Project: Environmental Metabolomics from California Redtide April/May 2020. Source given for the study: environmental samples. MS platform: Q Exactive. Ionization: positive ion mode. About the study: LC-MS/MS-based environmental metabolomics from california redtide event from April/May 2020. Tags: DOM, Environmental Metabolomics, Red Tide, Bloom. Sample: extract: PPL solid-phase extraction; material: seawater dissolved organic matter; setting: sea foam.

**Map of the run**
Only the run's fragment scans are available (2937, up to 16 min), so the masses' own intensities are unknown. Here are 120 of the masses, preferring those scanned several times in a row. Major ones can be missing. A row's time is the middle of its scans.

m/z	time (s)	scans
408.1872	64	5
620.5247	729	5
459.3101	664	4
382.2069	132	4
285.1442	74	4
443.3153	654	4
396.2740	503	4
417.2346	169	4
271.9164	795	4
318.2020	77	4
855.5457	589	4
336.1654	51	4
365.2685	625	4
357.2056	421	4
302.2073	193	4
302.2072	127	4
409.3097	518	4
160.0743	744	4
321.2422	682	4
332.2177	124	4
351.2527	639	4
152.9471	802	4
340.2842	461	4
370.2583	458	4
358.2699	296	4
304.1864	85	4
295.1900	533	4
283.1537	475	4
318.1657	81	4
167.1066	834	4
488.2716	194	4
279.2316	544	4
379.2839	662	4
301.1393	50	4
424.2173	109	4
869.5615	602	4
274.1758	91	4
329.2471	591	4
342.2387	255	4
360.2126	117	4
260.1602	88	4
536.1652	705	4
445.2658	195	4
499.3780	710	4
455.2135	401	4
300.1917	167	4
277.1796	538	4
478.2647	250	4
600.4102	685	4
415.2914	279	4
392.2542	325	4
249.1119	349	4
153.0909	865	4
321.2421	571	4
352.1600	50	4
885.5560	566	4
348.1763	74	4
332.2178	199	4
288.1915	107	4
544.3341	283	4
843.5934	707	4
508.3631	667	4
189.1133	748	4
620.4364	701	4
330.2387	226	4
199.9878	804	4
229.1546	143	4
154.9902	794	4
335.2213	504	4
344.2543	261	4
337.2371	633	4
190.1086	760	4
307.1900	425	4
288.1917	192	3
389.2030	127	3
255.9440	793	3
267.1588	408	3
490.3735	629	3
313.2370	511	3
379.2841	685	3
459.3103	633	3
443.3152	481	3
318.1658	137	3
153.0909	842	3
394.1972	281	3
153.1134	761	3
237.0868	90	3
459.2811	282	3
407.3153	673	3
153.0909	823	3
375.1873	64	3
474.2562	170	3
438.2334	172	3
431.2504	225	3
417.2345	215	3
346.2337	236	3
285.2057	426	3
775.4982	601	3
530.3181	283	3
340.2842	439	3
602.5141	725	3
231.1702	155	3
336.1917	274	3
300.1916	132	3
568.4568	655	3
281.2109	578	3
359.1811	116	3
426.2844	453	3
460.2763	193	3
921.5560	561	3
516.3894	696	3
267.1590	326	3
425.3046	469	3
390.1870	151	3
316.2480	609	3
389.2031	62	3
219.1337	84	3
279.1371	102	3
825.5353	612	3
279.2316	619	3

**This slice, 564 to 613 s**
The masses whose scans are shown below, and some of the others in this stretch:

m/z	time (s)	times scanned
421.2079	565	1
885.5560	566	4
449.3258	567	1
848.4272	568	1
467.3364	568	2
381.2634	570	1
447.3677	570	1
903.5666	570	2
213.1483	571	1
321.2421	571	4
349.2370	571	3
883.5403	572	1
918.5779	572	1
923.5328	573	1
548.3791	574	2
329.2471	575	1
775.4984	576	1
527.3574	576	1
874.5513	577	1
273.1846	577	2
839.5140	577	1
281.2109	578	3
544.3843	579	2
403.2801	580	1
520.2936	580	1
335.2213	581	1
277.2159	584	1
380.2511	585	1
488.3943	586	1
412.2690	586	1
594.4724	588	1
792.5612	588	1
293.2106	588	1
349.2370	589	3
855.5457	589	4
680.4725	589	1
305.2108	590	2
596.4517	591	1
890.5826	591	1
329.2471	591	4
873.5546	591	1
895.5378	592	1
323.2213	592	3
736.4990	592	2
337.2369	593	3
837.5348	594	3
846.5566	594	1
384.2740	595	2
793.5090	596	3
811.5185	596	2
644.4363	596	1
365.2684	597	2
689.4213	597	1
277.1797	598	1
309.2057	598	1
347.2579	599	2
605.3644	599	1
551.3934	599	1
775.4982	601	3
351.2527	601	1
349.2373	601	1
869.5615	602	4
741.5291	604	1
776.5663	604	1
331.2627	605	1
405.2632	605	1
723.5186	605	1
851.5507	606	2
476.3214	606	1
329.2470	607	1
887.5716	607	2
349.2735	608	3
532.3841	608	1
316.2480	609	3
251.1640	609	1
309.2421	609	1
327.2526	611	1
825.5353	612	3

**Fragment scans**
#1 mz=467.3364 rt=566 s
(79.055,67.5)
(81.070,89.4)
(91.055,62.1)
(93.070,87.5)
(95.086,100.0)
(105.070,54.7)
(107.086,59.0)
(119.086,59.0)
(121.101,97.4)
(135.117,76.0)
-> Ion formula C27H47O6+; adduct and structure open. Another ion of the same compound would help confirm this. Confidence 0.97.
Fragment ions: m/z 135.117 C10H15+ | m/z 119.086 C9H11+ | m/z 107.086 C8H11+ | m/z 105.070 C8H9+ | m/z 95.086 C7H11+ | m/z 93.070 C7H9+ | m/z 91.055 C7H7+ | m/z 81.070 C6H9+ | m/z 79.055 C6H7+

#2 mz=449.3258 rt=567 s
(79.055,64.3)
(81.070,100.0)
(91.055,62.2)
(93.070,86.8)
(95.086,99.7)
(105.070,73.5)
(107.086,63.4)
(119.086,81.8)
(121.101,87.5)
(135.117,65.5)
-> Ion formula C27H45O5+; adduct and structure open. Confidence 0.99.
Fragment ions: m/z 135.117 C10H15+ | m/z 119.086 C9H11+ | m/z 107.086 C8H11+ | m/z 105.070 C8H9+ | m/z 95.086 C7H11+ | m/z 93.070 C7H9+ | m/z 91.055 C7H7+ | m/z 81.070 C6H9+ | m/z 79.055 C6H7+

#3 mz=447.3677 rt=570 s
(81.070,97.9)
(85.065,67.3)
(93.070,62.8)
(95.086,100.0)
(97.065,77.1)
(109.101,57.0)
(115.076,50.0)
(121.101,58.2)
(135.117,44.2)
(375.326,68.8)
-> C25H51O6+; most likely C25H50O6 as [M+H]+. No structure assigned. Confidence 0.92.
Fragment ions: m/z 375.326 C25H43O2+ | m/z 135.117 C10H15+ | m/z 115.076 C6H11O2+ | m/z 109.101 C8H13+ | m/z 97.065 C6H9O+ | m/z 95.086 C7H11+ | m/z 93.070 C7H9+ | m/z 85.065 C5H9O+ | m/z 81.070 C6H9+

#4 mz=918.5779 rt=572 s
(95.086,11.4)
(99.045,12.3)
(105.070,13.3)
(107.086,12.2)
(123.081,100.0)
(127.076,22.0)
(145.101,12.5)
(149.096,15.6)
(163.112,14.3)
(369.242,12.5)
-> C47H84NO16+; most likely C47H80O16 as [M+NH4]+. No structure assigned. Confidence 0.99.
Fragment ions: m/z 369.242 C24H33O3+ | m/z 163.112 C11H15O+ | m/z 149.096 C10H13O+ | m/z 127.076 C7H11O2+ | m/z 107.086 C8H11+ | m/z 105.070 C8H9+ | m/z 99.045 C5H7O2+ | m/z 95.086 C7H11+

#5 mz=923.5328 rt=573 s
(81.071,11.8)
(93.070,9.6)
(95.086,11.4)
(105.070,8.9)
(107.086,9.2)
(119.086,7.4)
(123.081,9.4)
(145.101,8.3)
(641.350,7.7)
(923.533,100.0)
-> Comes out with scan 4, and together they fit one molecule, C47H80O16, as [M+NH4]+ there and [M+Na]+ here. That would make the ion C47H80NaO16+.
Fragment ions: m/z 923.533 C47H80NaO16+ (precursor) | m/z 641.350 C31H54NaO12+ | m/z 119.086 C9H11+ | m/z 107.086 C8H11+ | m/z 105.070 C8H9+ | m/z 95.086 C7H11+ | m/z 93.070 C7H9+ | m/z 81.071 C6H9+

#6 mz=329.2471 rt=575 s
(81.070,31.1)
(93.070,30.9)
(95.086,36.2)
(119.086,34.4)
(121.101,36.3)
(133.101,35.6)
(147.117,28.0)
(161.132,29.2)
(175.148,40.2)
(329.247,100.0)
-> Ion formula C22H33O2+; adduct and structure open. Confidence 1.00.
Fragment ions: m/z 329.247 C22H33O2+ (precursor) | m/z 175.148 C13H19+ | m/z 161.132 C12H17+ | m/z 147.117 C11H15+ | m/z 119.086 C9H11+ | m/z 95.086 C7H11+ | m/z 93.070 C7H9+ | m/z 81.070 C6H9+

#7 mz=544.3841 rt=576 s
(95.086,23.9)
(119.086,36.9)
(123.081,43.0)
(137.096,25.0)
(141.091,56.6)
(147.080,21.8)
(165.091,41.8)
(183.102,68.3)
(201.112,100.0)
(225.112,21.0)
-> C29H54NO8+; most likely C29H50O8 as [M+NH4]+. No structure assigned. Confidence 0.91.
Fragment ions: m/z 225.112 C12H17O4+ | m/z 201.112 C10H17O4+ | m/z 183.102 C10H15O3+ | m/z 165.091 C10H13O2+ | m/z 147.080 C10H11O+ | m/z 141.091 C8H13O2+ | m/z 137.096 C9H13O+ | m/z 119.086 C9H11+ | m/z 95.086 C7H11+

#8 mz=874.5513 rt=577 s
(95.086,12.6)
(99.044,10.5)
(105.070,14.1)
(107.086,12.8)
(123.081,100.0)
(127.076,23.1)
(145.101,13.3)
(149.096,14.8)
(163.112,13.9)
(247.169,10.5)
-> C45H80NO15+; most likely C45H76O15 as [M+NH4]+. No structure assigned. Confidence 0.97.
Fragment ions: m/z 247.169 C16H23O2+ | m/z 163.112 C11H15O+ | m/z 149.096 C10H13O+ | m/z 127.076 C7H11O2+ | m/z 107.086 C8H11+ | m/z 105.070 C8H9+ | m/z 99.044 C5H7O2+ | m/z 95.086 C7H11+

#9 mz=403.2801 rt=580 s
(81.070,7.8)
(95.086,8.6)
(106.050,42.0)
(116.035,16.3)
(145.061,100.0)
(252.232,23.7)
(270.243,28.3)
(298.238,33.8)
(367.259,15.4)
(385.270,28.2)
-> C20H39N2O6+; most likely C20H38N2O6 as [M+H]+. No structure assigned. Confidence 0.98.
Fragment ions: m/z 385.270 C20H37N2O5+ loss of H2O | m/z 367.259 C20H35N2O4+ loss of 2 H2O | m/z 298.238 C17H32NO3+ | m/z 270.243 C16H32NO2+ | m/z 252.232 C16H30NO+ | m/z 145.061 C5H9N2O3+ | m/z 116.035 C4H6NO3+ | m/z 106.050 C3H8NO3+ | m/z 95.086 C7H11+ | m/z 81.070 C6H9+
Possible structures for C20H38N2O6 [M+H]+ (probability): CCCCCCCCCCCCC(O)CC(=O)NCC(=O)NC(CO)C(=O)O (in silico) 0.06 | CC(C)CCCCCCCCCC(O)CC(=O)NCC(=O)NC(CO)C(=O)O (in silico) 0.05 | not listed 0.89

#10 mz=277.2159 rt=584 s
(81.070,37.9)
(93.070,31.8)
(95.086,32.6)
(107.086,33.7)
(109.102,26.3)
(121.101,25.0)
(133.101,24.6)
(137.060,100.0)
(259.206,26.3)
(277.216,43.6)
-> Ion formula C18H29O2+; adduct and structure open. Confidence 1.00.
Fragment ions: m/z 277.216 C18H29O2+ (precursor) | m/z 259.206 C18H27O+ loss of H2O | m/z 137.060 C8H9O2+ | m/z 109.102 C8H13+ | m/z 107.086 C8H11+ | m/z 95.086 C7H11+ | m/z 93.070 C7H9+ | m/z 81.070 C6H9+

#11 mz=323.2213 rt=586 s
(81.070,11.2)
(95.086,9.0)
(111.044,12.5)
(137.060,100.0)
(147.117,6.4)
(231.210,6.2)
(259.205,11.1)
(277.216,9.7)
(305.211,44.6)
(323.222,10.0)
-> Ion formula C19H31O4+; adduct and structure open. Confidence 0.99.
Fragment ions: m/z 323.222 C19H31O4+ (precursor) | m/z 305.211 C19H29O3+ loss of H2O | m/z 277.216 C18H29O2+ loss of CH2O2 | m/z 259.205 C18H27O+ loss of CH2O2 + H2O | m/z 231.210 C17H27+ loss of C2H4O4 | m/z 147.117 C11H15+ | m/z 137.060 C8H9O2+ | m/z 111.044 C6H7O2+ | m/z 95.086 C7H11+ | m/z 81.070 C6H9+

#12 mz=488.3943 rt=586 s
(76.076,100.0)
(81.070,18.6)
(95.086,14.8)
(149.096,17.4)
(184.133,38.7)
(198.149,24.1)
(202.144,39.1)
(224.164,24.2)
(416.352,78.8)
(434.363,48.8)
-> C27H54NO6+; most likely C27H53NO6 as [M+H]+. No structure assigned. Confidence 0.98.
Fragment ions: m/z 434.363 C27H48NO3+ loss of 3 H2O | m/z 416.352 C27H46NO2+ | m/z 224.164 C13H22NO2+ | m/z 202.144 C10H20NO3+ | m/z 198.149 C11H20NO2+ | m/z 184.133 C10H18NO2+ | m/z 149.096 C10H13O+ | m/z 95.086 C7H11+ | m/z 81.070 C6H9+ | m/z 76.076 C3H10NO+

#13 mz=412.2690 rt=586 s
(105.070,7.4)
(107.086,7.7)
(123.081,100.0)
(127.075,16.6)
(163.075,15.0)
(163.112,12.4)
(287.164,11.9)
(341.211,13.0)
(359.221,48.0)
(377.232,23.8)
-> C22H38NO6+; most likely C22H34O6 as [M+NH4]+. No structure assigned. Confidence 0.98.
Fragment ions: m/z 377.232 C22H33O5+ loss of H2O + NH3 | m/z 359.221 C22H31O4+ loss of 2 H2O + NH3 | m/z 341.211 C22H29O3+ | m/z 163.112 C11H15O+ | m/z 163.075 C10H11O2+ | m/z 127.075 C7H11O2+ | m/z 107.086 C8H11+ | m/z 105.070 C8H9+

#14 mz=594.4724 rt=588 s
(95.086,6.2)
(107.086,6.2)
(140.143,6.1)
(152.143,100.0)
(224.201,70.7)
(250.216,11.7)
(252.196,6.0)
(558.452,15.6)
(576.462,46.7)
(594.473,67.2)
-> Ion formula C35H64NO6+; adduct and structure open. Confidence 0.98.
Fragment ions: m/z 594.473 C35H64NO6+ (precursor) | m/z 576.462 C35H62NO5+ loss of H2O | m/z 558.452 C35H60NO4+ loss of 2 H2O | m/z 252.196 C15H26NO2+ | m/z 250.216 C16H28NO+ | m/z 224.201 C14H26NO+ | m/z 152.143 C10H18N+ | m/z 140.143 C9H18N+ | m/z 107.086 C8H11+ | m/z 95.086 C7H11+

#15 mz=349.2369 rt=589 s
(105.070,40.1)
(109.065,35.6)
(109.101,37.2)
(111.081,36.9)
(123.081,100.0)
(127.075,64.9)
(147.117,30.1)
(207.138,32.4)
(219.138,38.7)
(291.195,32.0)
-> Ion formula C21H33O4+; adduct and structure open. Confidence 1.00.
Fragment ions: m/z 291.195 C18H27O3+ loss of C3H6O | m/z 219.138 C14H19O2+ | m/z 207.138 C13H19O2+ | m/z 147.117 C11H15+ | m/z 127.075 C7H11O2+ | m/z 111.081 C7H11O+ | m/z 109.101 C8H13+ | m/z 109.065 C7H9O+ | m/z 105.070 C8H9+

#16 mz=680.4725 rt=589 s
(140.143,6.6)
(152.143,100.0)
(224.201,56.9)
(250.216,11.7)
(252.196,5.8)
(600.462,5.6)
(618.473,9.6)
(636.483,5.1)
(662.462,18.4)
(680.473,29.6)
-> Best ion formula, uncertain: C38H66NO9+. Confidence 0.63.
Fragment ions: m/z 680.473 C38H66NO9+ (precursor) | m/z 662.462 C38H64NO8+ loss of H2O | m/z 636.483 C37H66NO7+ loss of CO2 | m/z 618.473 C37H64NO6+ loss of CH2O3 | m/z 600.462 C37H62NO5+ loss of CH4O4 | m/z 252.196 C15H26NO2+ | m/z 250.216 C16H28NO+ | m/z 224.201 C14H26NO+ | m/z 152.143 C10H18N+ | m/z 140.143 C9H18N+

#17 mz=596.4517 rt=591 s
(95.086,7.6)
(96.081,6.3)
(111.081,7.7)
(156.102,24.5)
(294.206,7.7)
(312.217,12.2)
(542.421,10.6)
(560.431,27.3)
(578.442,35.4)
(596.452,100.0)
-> Ion formula C34H62NO7+; adduct and structure open. Confidence 0.99.
Fragment ions: m/z 596.452 C34H62NO7+ (precursor) | m/z 578.442 C34H60NO6+ loss of H2O | m/z 560.431 C34H58NO5+ loss of 2 H2O | m/z 542.421 C34H56NO4+ loss of 3 H2O | m/z 312.217 C17H30NO4+ | m/z 294.206 C17H28NO3+ | m/z 156.102 C8H14NO2+ | m/z 111.081 C7H11O+ | m/z 96.081 C6H10N+ | m/z 95.086 C7H11+

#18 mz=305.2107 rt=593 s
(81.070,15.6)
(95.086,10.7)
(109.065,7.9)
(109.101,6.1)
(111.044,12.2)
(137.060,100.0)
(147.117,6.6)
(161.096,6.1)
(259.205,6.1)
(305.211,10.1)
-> Ion formula C19H29O3+; adduct and structure open. Confidence 0.98.
Fragment ions: m/z 305.211 C19H29O3+ (precursor) | m/z 259.205 C18H27O+ loss of CH2O2 | m/z 161.096 C11H13O+ | m/z 147.117 C11H15+ | m/z 137.060 C8H9O2+ | m/z 111.044 C6H7O2+ | m/z 109.101 C8H13+ | m/z 109.065 C7H9O+ | m/z 95.086 C7H11+ | m/z 81.070 C6H9+

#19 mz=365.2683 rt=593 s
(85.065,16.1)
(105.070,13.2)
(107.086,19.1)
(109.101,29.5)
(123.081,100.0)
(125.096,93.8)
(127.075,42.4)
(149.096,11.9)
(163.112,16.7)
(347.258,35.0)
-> Ion formula C22H37O4+; adduct and structure open. Confidence 1.00.
Fragment ions: m/z 347.258 C22H35O3+ loss of H2O | m/z 163.112 C11H15O+ | m/z 149.096 C10H13O+ | m/z 127.075 C7H11O2+ | m/z 125.096 C8H13O+ | m/z 109.101 C8H13+ | m/z 107.086 C8H11+ | m/z 105.070 C8H9+ | m/z 85.065 C5H9O+

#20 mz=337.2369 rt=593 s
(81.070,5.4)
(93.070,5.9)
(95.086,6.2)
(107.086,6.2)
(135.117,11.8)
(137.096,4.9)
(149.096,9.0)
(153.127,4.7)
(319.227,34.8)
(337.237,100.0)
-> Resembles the [M+H-2H2O]+ spectrum of FA 18:2;O3 (m/z 293.2111); the precursor differs by +C2H4O. Ion formula C20H33O4+. The formula is firmer than the structure.
Fragment ions: m/z 337.237 C20H33O4+ (precursor) | m/z 319.227 C20H31O3+ loss of H2O | m/z 153.127 C10H17O+ | m/z 149.096 C10H13O+ | m/z 137.096 C9H13O+ | m/z 135.117 C10H15+ | m/z 107.086 C8H11+ | m/z 95.086 C7H11+ | m/z 93.070 C7H9+ | m/z 81.070 C6H9+

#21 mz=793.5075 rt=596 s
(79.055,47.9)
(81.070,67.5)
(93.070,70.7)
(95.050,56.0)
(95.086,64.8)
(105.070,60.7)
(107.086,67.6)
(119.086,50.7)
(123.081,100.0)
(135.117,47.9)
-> Ion formula C44H73O12+; adduct and structure open. Confidence 0.93.
Fragment ions: m/z 135.117 C10H15+ | m/z 119.086 C9H11+ | m/z 107.086 C8H11+ | m/z 105.070 C8H9+ | m/z 95.086 C7H11+ | m/z 95.050 C6H7O+ | m/z 93.070 C7H9+ | m/z 81.070 C6H9+ | m/z 79.055 C6H7+

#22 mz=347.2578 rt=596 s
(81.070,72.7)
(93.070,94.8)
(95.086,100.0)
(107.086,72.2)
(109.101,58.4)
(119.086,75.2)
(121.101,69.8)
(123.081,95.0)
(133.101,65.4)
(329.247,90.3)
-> Ion formula C22H35O3+; adduct and structure open. Confidence 1.00.
Fragment ions: m/z 329.247 C22H33O2+ loss of H2O | m/z 119.086 C9H11+ | m/z 109.101 C8H13+ | m/z 107.086 C8H11+ | m/z 95.086 C7H11+ | m/z 93.070 C7H9+ | m/z 81.070 C6H9+

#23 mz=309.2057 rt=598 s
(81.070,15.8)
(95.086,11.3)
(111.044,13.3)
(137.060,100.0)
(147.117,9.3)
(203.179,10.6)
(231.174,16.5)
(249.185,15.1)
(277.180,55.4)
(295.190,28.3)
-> Ion formula C18H29O4+; adduct and structure open. Confidence 0.98.
Fragment ions: m/z 295.190 C17H27O4+ loss of CH2 | m/z 277.180 C17H25O3+ loss of CH4O | m/z 249.185 C16H25O2+ loss of C2H4O2 | m/z 231.174 C16H23O+ loss of C2H6O3 | m/z 203.179 C15H23+ | m/z 147.117 C11H15+ | m/z 137.060 C8H9O2+ | m/z 111.044 C6H7O2+ | m/z 95.086 C7H11+ | m/z 81.070 C6H9+

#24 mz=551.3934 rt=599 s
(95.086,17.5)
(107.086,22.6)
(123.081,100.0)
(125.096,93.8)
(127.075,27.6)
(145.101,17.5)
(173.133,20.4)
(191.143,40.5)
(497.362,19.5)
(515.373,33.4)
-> Best ion formula, uncertain: C32H55O7+. Confidence 0.90.
Fragment ions: m/z 515.373 C32H51O5+ loss of 2 H2O | m/z 497.362 C32H49O4+ loss of 3 H2O | m/z 191.143 C13H19O+ | m/z 173.133 C13H17+ | m/z 127.075 C7H11O2+ | m/z 125.096 C8H13O+ | m/z 107.086 C8H11+ | m/z 95.086 C7H11+

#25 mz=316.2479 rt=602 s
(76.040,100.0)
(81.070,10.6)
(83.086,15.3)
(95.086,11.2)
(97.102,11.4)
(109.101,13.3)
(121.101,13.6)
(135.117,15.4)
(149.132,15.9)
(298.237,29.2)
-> Ion formula C17H34NO4+; adduct and structure open. Confidence 1.00.
Fragment ions: m/z 298.237 C17H32NO3+ loss of H2O | m/z 149.132 C11H17+ | m/z 135.117 C10H15+ | m/z 109.101 C8H13+ | m/z 97.102 C7H13+ | m/z 95.086 C7H11+ | m/z 83.086 C6H11+ | m/z 81.070 C6H9+ | m/z 76.040 C2H6NO2+

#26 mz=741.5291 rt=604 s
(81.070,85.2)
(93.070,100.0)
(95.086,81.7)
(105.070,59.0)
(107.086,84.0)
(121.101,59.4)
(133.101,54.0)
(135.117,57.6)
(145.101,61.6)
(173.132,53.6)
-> Best ion formula, uncertain: C45H73O8+. Confidence 0.57.
Fragment ions: m/z 173.132 C13H17+ | m/z 135.117 C10H15+ | m/z 107.086 C8H11+ | m/z 105.070 C8H9+ | m/z 95.086 C7H11+ | m/z 93.070 C7H9+ | m/z 81.070 C6H9+

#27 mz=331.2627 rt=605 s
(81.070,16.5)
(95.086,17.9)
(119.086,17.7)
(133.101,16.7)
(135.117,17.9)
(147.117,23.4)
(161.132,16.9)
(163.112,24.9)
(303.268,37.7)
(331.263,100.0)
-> Ion formula C22H35O2+; adduct and structure open. Confidence 1.00.
Fragment ions: m/z 331.263 C22H35O2+ (precursor) | m/z 303.268 C21H35O+ loss of CO | m/z 163.112 C11H15O+ | m/z 161.132 C12H17+ | m/z 147.117 C11H15+ | m/z 135.117 C10H15+ | m/z 119.086 C9H11+ | m/z 95.086 C7H11+ | m/z 81.070 C6H9+

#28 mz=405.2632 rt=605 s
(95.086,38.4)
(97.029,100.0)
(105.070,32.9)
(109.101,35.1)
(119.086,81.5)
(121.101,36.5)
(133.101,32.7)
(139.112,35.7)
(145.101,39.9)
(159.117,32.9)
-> C24H37O5+; most likely C24H36O5 as [M+H]+. No structure assigned. Confidence 0.82.
Fragment ions: m/z 159.117 C12H15+ | m/z 139.112 C9H15O+ | m/z 119.086 C9H11+ | m/z 109.101 C8H13+ | m/z 105.070 C8H9+ | m/z 97.029 C5H5O2+ | m/z 95.086 C7H11+

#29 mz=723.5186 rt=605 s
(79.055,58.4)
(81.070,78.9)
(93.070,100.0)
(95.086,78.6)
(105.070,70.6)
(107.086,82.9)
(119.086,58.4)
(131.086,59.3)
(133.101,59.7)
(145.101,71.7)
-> Small ions: 119.086 C9H11+, 107.086 C8H11+, 105.070 C8H9+, 95.086 C7H11+, 93.070 C7H9+.

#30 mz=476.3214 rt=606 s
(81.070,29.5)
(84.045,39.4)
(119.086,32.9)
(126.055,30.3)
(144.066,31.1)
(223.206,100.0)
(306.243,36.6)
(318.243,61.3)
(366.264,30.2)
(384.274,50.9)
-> C24H46NO8+; most likely C24H45NO8 as [M+H]+. No structure assigned. Confidence 0.94.
Fragment ions: m/z 384.274 C21H38NO5+ loss of C3H8O3 | m/z 366.264 C21H36NO4+ | m/z 223.206 C15H27O+ | m/z 144.066 C6H10NO3+ | m/z 126.055 C6H8NO2+ | m/z 119.086 C9H11+ | m/z 84.045 C4H6NO+ | m/z 81.070 C6H9+

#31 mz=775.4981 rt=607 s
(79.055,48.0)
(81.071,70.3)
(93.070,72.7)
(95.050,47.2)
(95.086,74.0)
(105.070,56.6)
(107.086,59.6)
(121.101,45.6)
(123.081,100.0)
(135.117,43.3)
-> Best ion formula, uncertain: C44H71O11+. Confidence 0.77.
Fragment ions: m/z 135.117 C10H15+ | m/z 107.086 C8H11+ | m/z 105.070 C8H9+ | m/z 95.086 C7H11+ | m/z 95.050 C6H7O+ | m/z 93.070 C7H9+ | m/z 81.071 C6H9+ | m/z 79.055 C6H7+

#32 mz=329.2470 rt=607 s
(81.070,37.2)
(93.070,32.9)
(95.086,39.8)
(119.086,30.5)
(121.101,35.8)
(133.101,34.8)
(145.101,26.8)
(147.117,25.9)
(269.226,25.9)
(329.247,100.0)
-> Ion formula C22H33O2+; adduct and structure open. Confidence 1.00. Class: Fatty Acyls.
Fragment ions: m/z 329.247 C22H33O2+ (precursor) | m/z 269.226 C20H29+ loss of C2H4O2 | m/z 147.117 C11H15+ | m/z 119.086 C9H11+ | m/z 95.086 C7H11+ | m/z 93.070 C7H9+ | m/z 81.070 C6H9+

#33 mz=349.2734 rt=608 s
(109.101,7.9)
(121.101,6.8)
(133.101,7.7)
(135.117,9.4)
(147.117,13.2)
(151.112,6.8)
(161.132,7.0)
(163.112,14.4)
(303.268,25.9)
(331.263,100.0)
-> Ion formula C22H37O3+; adduct and structure open. Confidence 1.00.
Fragment ions: m/z 331.263 C22H35O2+ loss of H2O | m/z 303.268 C21H35O+ loss of CH2O2 | m/z 163.112 C11H15O+ | m/z 161.132 C12H17+ | m/z 151.112 C10H15O+ | m/z 147.117 C11H15+ | m/z 135.117 C10H15+ | m/z 109.101 C8H13+
Possible structures for C22H36O3 [M+H]+ (probability): CC=Cc1oc(CCCCCCCCCCCCC(=O)O)c(C)c1C (in silico) 0.06 | CCCC=Cc1oc(CCCCCCCCCCC(=O)O)c(C)c1C 0.06 | not listed 0.88

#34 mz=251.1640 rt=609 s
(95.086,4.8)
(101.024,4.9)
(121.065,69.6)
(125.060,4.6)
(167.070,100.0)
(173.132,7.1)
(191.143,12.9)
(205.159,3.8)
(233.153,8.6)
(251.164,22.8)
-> Ion formula C15H23O3+; adduct and structure open. Confidence 1.00.
Fragment ions: m/z 251.164 C15H23O3+ (precursor) | m/z 233.153 C15H21O2+ loss of H2O | m/z 191.143 C13H19O+ loss of C2H4O2 | m/z 173.132 C13H17+ loss of C2H6O3 | m/z 167.070 C9H11O3+ loss of C6H12 | m/z 125.060 C7H9O2+ | m/z 121.065 C8H9O+ | m/z 101.024 C4H5O3+ | m/z 95.086 C7H11+

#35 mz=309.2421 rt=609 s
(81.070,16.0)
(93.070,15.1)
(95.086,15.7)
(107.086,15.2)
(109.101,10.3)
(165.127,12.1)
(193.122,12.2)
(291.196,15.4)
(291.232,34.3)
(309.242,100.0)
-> Ion formula C19H33O3+; adduct and structure open. Confidence 1.00.
Fragment ions: m/z 309.242 C19H33O3+ (precursor) | m/z 291.232 C19H31O2+ loss of H2O | m/z 193.122 C12H17O2+ | m/z 165.127 C11H17O+ | m/z 109.101 C8H13+ | m/z 107.086 C8H11+ | m/z 95.086 C7H11+ | m/z 93.070 C7H9+ | m/z 81.070 C6H9+

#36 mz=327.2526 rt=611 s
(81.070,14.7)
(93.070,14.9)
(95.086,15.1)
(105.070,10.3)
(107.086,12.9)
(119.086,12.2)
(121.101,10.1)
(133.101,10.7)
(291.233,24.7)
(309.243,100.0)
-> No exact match. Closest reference: FA 18:2;O3 ([M+H-H2O]+ 311.2217), shifted by +16.0313 (+CH4). Ion formula C19H35O4+. The formula is firmer than the structure.
Fragment ions: m/z 309.243 C19H33O3+ loss of H2O | m/z 291.233 C19H31O2+ loss of 2 H2O | m/z 119.086 C9H11+ | m/z 107.086 C8H11+ | m/z 105.070 C8H9+ | m/z 95.086 C7H11+ | m/z 93.070 C7H9+ | m/z 81.070 C6H9+

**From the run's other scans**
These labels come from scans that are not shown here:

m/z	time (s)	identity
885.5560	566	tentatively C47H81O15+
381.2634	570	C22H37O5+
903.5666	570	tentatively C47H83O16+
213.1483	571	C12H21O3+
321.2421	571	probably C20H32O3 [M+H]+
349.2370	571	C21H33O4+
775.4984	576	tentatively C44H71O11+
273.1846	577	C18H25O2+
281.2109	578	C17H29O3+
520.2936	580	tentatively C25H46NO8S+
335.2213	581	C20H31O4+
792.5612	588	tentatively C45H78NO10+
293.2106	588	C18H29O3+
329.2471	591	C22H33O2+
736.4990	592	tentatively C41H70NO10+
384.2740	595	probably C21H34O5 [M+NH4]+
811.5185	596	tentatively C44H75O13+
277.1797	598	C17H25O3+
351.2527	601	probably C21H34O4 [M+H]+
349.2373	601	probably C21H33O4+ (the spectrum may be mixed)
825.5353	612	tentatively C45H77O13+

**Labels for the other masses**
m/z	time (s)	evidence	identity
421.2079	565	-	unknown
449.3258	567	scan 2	C27H45O5+
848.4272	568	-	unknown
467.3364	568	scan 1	probably C27H47O6+
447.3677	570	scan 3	probably C25H50O6 [M+H]+
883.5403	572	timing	probably [M+H-H2O]+ of the molecule that gives 918.5779 (C47H80O16)
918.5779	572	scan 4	probably C47H80O16 [M+NH4]+
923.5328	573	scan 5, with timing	probably [M+Na]+ of the molecule that gives 918.5779 (C47H80O16)
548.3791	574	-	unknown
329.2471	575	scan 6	C22H33O2+
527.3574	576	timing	probably [M+H]+ of the molecule that gives 544.3843 (C29H50O8)
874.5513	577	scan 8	probably C45H76O15 [M+NH4]+
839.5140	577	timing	probably [M+H-H2O]+ of the molecule that gives 874.5513 (C45H76O15)
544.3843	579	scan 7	probably C29H50O8 [M+NH4]+
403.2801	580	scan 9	probably C20H38N2O6 [M+H]+
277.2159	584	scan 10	C18H29O2+
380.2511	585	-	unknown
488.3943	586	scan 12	probably C27H53NO6 [M+H]+
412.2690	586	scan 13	probably C22H34O6 [M+NH4]+
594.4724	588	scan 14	C35H64NO6+
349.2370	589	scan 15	C21H33O4+
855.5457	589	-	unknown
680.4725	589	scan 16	tentatively C38H66NO9+
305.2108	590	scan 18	C19H29O3+
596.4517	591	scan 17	C34H62NO7+
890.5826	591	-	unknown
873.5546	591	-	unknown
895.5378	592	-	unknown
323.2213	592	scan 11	C19H31O4+
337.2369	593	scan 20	C20H33O4+
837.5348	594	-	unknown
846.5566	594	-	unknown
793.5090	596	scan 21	C44H73O12+
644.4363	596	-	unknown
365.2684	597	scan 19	C22H37O4+
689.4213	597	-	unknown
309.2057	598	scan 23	C18H29O4+
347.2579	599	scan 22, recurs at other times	C22H35O3+ (perhaps background, or a peak's tail)
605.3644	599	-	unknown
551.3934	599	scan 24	tentatively C32H55O7+
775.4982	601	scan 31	tentatively C44H71O11+
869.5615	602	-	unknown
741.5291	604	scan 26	tentatively C45H73O8+
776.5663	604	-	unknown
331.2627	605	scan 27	C22H35O2+
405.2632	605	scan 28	probably C24H36O5 [M+H]+
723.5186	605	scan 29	unknown
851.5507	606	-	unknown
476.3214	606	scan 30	probably C24H45NO8 [M+H]+
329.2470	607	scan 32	C22H33O2+
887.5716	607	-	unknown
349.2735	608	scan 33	C22H37O3+
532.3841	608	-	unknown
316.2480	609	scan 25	C17H34NO4+
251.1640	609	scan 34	C15H23O3+
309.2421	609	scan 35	C19H33O3+
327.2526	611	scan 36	C19H35O4+

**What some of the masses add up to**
- At 572 s, 3 masses probably come from one molecule, C47H80O16: 918.5779 [M+NH4]+, 923.5328 [M+Na]+ and 883.5403 [M+H-H2O]+.
- At 577 s, 2 masses probably come from one molecule, C45H76O15: 874.5513 [M+NH4]+ and 839.5140 [M+H-H2O]+.
- At 579 s, 2 masses probably come from one molecule, C29H50O8: 544.3843 [M+NH4]+ and 527.3574 [M+H]+.